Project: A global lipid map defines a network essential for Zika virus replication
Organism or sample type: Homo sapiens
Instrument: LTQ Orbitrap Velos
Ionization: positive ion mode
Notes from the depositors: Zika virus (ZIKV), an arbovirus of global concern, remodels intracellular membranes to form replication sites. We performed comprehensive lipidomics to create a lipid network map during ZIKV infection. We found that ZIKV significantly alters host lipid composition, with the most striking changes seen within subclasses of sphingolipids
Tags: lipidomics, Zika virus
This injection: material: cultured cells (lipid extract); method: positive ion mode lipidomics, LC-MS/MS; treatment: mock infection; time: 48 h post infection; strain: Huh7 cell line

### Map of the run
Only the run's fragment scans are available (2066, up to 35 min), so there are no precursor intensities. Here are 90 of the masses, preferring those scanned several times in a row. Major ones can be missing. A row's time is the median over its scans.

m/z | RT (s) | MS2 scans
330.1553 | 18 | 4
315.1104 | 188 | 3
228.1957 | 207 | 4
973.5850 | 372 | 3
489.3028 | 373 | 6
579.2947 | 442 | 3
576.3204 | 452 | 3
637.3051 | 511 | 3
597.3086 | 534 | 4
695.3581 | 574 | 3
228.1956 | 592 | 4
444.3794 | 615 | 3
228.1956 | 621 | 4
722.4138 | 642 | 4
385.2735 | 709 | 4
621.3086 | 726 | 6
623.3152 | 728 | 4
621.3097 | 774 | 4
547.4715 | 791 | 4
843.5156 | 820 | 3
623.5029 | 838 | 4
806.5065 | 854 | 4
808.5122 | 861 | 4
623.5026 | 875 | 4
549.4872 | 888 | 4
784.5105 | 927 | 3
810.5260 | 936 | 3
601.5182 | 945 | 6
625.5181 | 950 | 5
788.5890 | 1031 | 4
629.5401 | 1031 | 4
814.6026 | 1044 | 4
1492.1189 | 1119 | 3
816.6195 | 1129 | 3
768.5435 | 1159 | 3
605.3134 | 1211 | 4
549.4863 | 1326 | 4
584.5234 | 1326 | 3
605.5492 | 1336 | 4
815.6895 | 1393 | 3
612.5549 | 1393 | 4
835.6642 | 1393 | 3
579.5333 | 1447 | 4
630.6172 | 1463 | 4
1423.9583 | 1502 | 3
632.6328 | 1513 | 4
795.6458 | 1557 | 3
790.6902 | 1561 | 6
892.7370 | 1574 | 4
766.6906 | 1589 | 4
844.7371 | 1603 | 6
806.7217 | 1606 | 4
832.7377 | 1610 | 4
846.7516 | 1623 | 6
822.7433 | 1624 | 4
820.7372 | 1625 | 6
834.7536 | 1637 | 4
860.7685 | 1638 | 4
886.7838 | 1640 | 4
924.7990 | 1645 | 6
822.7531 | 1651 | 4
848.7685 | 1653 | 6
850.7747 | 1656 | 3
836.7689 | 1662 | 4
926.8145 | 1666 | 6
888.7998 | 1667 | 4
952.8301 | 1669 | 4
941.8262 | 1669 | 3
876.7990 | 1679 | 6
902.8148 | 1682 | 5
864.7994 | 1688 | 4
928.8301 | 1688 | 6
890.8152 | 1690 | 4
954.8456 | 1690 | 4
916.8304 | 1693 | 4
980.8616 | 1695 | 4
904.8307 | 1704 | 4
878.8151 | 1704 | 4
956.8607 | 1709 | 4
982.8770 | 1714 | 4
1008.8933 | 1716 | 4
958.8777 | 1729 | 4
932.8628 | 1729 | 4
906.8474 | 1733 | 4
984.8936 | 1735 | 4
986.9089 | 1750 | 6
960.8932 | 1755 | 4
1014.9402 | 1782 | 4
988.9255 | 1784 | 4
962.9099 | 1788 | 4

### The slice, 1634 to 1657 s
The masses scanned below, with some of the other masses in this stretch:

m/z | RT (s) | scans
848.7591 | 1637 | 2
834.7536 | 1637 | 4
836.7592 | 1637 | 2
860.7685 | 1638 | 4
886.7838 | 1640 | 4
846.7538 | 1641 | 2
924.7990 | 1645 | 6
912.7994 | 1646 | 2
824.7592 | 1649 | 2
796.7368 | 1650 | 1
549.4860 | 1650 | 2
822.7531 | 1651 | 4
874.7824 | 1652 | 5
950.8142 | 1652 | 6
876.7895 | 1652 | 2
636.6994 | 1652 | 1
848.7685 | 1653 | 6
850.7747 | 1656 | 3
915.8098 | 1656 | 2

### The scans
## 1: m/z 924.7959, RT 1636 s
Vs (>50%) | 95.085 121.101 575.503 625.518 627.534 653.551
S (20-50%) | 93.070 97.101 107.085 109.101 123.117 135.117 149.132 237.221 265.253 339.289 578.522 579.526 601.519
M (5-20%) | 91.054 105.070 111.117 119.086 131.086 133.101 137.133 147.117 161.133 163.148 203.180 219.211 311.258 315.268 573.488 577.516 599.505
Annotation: [M+NH4]+ of TG 56:6, C59H102O6 (rule-based lipid annotation).
Annotated peaks:
91.054 C7H7+
93.070 C7H9+
95.085 C7H11+
97.101 C7H13+
105.070 C8H9+
107.085 C8H11+
109.101 C8H13+
111.117 C8H15+
119.086 C9H11+
121.101 C9H13+
123.117 C9H15+
131.086 C10H11+
133.101 C10H13+
135.117 C10H15+
137.133 C10H17+
147.117 C11H15+
149.132 C11H17+
161.133 C12H17+
163.148 C12H19+
203.180 C15H23+
219.211 C16H27+
237.221 C16H29O+
265.253 C18H33O+
311.258 C19H35O3+
315.268 C22H35O+
339.289 C21H39O3+
573.488 C37H65O4+
575.503 C37H67O4+
599.505 C39H67O4+
601.519 C39H69O4+
625.518 C41H69O4+
627.534 C41H71O4+
653.551 C43H73O4+

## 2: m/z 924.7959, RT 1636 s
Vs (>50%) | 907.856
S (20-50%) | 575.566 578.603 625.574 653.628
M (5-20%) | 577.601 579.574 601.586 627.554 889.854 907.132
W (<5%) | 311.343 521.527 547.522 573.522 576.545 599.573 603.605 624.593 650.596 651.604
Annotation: Composition C59H106NO6+; not identified further. This scan alone may not settle the call.

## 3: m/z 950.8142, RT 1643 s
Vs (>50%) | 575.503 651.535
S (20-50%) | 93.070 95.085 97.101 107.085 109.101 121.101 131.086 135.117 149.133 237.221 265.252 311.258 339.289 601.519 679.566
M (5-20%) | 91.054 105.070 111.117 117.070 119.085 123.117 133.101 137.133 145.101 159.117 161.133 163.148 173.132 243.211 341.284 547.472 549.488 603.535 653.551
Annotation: [M+NH4]+ of TG 58:7, C61H104O6 (rule-based lipid annotation).
Annotated peaks:
91.054 C7H7+
93.070 C7H9+
95.085 C7H11+
97.101 C7H13+
105.070 C8H9+
107.085 C8H11+
109.101 C8H13+
111.117 C8H15+
117.070 C9H9+
119.085 C9H11+
121.101 C9H13+
123.117 C9H15+
131.086 C10H11+
133.101 C10H13+
135.117 C10H15+
137.133 C10H17+
145.101 C11H13+
149.133 C11H17+
159.117 C12H15+
161.133 C12H17+
163.148 C12H19+
173.132 C13H17+
237.221 C16H29O+
243.211 C18H27+
265.252 C18H33O+
311.258 C19H35O3+
339.289 C21H39O3+
341.284 C24H37O+
547.472 C35H63O4+
549.488 C35H65O4+
575.503 C37H67O4+
601.519 C39H69O4+
603.535 C39H71O4+
651.535 C43H71O4+
653.551 C43H73O4+
679.566 C45H75O4+

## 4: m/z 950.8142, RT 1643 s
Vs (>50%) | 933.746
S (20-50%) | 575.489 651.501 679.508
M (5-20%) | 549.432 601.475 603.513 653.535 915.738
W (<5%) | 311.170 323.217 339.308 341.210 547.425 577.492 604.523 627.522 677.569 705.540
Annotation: Ion formula probably C61H108NO6+. Much of the strong signal is not assigned to this ion.

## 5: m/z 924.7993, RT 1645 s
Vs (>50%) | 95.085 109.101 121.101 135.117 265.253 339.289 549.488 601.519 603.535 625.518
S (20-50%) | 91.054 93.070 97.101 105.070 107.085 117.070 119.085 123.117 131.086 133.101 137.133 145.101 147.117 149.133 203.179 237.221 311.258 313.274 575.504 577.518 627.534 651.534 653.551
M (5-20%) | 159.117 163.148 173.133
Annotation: triacylglycerol; TG 56:6; C59H102O6; [M+NH4]+.
Annotated peaks:
91.054 C7H7+
93.070 C7H9+
95.085 C7H11+
97.101 C7H13+
105.070 C8H9+
107.085 C8H11+
109.101 C8H13+
117.070 C9H9+
119.085 C9H11+
121.101 C9H13+
123.117 C9H15+
131.086 C10H11+
133.101 C10H13+
135.117 C10H15+
137.133 C10H17+
145.101 C11H13+
147.117 C11H15+
149.133 C11H17+
159.117 C12H15+
163.148 C12H19+
173.133 C13H17+
203.179 C15H23+
237.221 C16H29O+
265.253 C18H33O+
311.258 C19H35O3+
313.274 C19H37O3+
339.289 C21H39O3+
549.488 C35H65O4+
575.504 C37H67O4+
577.518 C37H69O4+
601.519 C39H69O4+
603.535 C39H71O4+
625.518 C41H69O4+
627.534 C41H71O4+
651.534 C43H71O4+
653.551 C43H73O4+

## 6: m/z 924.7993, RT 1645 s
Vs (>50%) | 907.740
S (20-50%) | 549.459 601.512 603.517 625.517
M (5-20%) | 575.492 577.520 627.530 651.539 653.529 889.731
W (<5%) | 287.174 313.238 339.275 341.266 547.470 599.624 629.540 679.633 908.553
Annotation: Composition C59H106NO6+; not identified further. This scan alone may not settle the call.

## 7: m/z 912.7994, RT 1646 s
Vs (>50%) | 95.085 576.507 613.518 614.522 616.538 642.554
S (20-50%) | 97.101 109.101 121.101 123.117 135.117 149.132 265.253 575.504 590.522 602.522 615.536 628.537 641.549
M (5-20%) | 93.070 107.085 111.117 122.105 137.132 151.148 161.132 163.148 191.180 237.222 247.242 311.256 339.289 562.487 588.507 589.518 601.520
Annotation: [M+NH4]+ of TG 55:5, C58H102O6 (rule-based lipid annotation).
Annotated peaks:
93.070 C7H9+
95.085 C7H11+
97.101 C7H13+
107.085 C8H11+
109.101 C8H13+
111.117 C8H15+
121.101 C9H13+
123.117 C9H15+
135.117 C10H15+
137.132 C10H17+
149.132 C11H17+
151.148 C11H19+
161.132 C12H17+
163.148 C12H19+
191.180 C14H23+
237.222 C16H29O+
247.242 C18H31+
265.253 C18H33O+
339.289 C21H39O3+
575.504 C37H67O4+
589.518 C38H69O4+
601.520 C39H69O4+
613.518 C40H69O4+
615.536 C40H71O4+
641.549 C42H73O4+

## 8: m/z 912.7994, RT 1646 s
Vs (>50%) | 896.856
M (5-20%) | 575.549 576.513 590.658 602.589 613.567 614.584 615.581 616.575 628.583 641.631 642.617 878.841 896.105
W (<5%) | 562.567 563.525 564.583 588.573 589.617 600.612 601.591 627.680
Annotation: Ion formula probably C58H106NO6+. Much of the strong signal is not assigned to this ion.

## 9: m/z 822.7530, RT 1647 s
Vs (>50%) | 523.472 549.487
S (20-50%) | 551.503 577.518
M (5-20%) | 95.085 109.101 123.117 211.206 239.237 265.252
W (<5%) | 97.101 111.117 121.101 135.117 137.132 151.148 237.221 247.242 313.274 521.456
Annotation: Lipid: TG 48:1 (C51H96O6, [M+NH4]+). Sum composition; the individual chains are not resolved.
Annotated peaks:
95.085 C7H11+
97.101 C7H13+
109.101 C8H13+
123.117 C9H15+
211.206 C14H27O+
237.221 C16H29O+
239.237 C16H31O+
265.252 C18H33O+
523.472 C33H63O4+
549.487 C35H65O4+
551.503 C35H67O4+
577.518 C37H69O4+

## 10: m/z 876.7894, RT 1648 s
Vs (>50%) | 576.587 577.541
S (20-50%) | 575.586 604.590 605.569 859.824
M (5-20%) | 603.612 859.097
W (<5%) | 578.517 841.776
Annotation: Ion formula probably C55H104NO6+. What was isolated is the M+2 isotope of that ion.

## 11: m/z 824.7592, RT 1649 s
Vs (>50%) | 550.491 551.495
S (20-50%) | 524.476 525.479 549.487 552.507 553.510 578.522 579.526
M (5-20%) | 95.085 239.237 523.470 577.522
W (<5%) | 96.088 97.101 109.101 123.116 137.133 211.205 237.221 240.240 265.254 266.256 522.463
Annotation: Ion formula probably C51H100NO6+. What was isolated is the M+2 isotope of that ion.

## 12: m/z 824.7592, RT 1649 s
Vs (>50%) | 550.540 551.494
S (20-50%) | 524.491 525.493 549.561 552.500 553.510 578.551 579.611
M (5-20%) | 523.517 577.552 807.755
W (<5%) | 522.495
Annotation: Ion formula probably C51H100NO6+. What was isolated is the M+2 isotope of that ion.

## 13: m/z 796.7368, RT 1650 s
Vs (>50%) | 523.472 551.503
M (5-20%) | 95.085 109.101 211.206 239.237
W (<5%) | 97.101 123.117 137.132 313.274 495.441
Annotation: Lipid: TG 46:0 (C49H94O6, [M+NH4]+). Sum composition; the individual chains are not resolved.
Annotated peaks:
95.085 C7H11+
109.101 C8H13+
123.117 C9H15+
211.206 C14H27O+
239.237 C16H31O+
523.472 C33H63O4+
551.503 C35H67O4+

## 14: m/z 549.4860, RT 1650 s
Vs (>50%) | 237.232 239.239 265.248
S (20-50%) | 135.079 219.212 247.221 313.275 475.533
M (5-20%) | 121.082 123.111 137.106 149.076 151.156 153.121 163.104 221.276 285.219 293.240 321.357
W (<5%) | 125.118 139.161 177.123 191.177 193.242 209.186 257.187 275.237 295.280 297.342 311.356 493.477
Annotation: Composition C35H65O4+; not identified further. This scan alone may not settle the call.

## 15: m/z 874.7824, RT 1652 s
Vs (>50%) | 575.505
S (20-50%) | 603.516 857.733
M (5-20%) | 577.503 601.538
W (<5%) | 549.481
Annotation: Ion formula probably C55H104NO6+.
Annotated peaks:
575.505 C37H67O4+
601.538 C36H73O6+

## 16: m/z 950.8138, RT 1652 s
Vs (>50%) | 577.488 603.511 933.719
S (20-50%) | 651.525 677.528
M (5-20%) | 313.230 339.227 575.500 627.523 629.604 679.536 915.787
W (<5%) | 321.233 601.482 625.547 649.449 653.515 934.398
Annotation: Ion formula probably C61H108NO6+.

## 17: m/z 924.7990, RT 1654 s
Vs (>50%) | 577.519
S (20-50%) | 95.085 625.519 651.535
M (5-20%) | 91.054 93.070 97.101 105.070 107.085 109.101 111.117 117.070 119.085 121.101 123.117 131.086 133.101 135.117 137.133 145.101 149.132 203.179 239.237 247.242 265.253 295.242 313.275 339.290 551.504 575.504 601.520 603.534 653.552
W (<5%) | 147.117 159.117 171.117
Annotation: triacylglycerol; TG 56:6; C59H102O6; [M+NH4]+. Only the total of carbons and double bonds is known.
Annotated peaks:
91.054 C7H7+
93.070 C7H9+
95.085 C7H11+
97.101 C7H13+
105.070 C8H9+
107.085 C8H11+
109.101 C8H13+
111.117 C8H15+
117.070 C9H9+
119.085 C9H11+
121.101 C9H13+
123.117 C9H15+
131.086 C10H11+
133.101 C10H13+
135.117 C10H15+
137.133 C10H17+
145.101 C11H13+
147.117 C11H15+
149.132 C11H17+
159.117 C12H15+
171.117 C13H15+
203.179 C15H23+
239.237 C16H31O+
247.242 C18H31+
265.253 C18H33O+
295.242 C22H31+
313.275 C19H37O3+
339.290 C21H39O3+
551.504 C35H67O4+
575.504 C37H67O4+
577.519 C37H69O4+
601.520 C39H69O4+
603.534 C39H71O4+
625.519 C41H69O4+
651.535 C43H71O4+
653.552 C43H73O4+

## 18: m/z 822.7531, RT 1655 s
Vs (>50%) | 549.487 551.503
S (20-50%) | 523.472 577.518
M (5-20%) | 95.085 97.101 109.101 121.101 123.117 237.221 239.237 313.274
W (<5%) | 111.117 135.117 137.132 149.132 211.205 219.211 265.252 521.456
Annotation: Lipid: TG 48:1 (C51H96O6, [M+NH4]+). Only the total of carbons and double bonds is known.
Annotated peaks:
95.085 C7H11+
97.101 C7H13+
109.101 C8H13+
121.101 C9H13+
123.117 C9H15+
135.117 C10H15+
137.132 C10H17+
219.211 C16H27+
237.221 C16H29O+
239.237 C16H31O+
313.274 C19H37O3+
521.456 C33H61O4+
523.472 C33H63O4+
549.487 C35H65O4+
551.503 C35H67O4+
577.518 C37H69O4+

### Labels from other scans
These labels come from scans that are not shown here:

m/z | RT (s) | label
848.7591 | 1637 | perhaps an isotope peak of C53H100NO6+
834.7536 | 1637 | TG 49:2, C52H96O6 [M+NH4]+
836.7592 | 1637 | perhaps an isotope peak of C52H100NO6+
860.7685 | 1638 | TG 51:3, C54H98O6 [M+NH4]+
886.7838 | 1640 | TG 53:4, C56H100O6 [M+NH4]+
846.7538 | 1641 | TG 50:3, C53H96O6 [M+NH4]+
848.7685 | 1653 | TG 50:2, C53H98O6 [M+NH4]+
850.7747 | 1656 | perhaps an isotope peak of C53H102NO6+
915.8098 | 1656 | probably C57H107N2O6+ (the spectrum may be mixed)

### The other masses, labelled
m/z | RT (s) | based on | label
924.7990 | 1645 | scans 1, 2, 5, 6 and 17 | TG 56:6, C59H102O6 [M+NH4]+
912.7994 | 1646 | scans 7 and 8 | TG 55:5, C58H102O6 [M+NH4]+
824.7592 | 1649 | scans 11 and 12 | perhaps an isotope peak of C51H100NO6+
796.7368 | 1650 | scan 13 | TG 46:0, C49H94O6 [M+NH4]+
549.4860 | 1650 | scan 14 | probably C35H65O4+
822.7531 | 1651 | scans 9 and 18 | TG 48:1, C51H96O6 [M+NH4]+
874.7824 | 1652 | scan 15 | tentatively C55H104NO6+
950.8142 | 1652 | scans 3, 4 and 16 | TG 58:7, C61H104O6 [M+NH4]+
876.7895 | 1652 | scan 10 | perhaps an isotope peak of C55H104NO6+
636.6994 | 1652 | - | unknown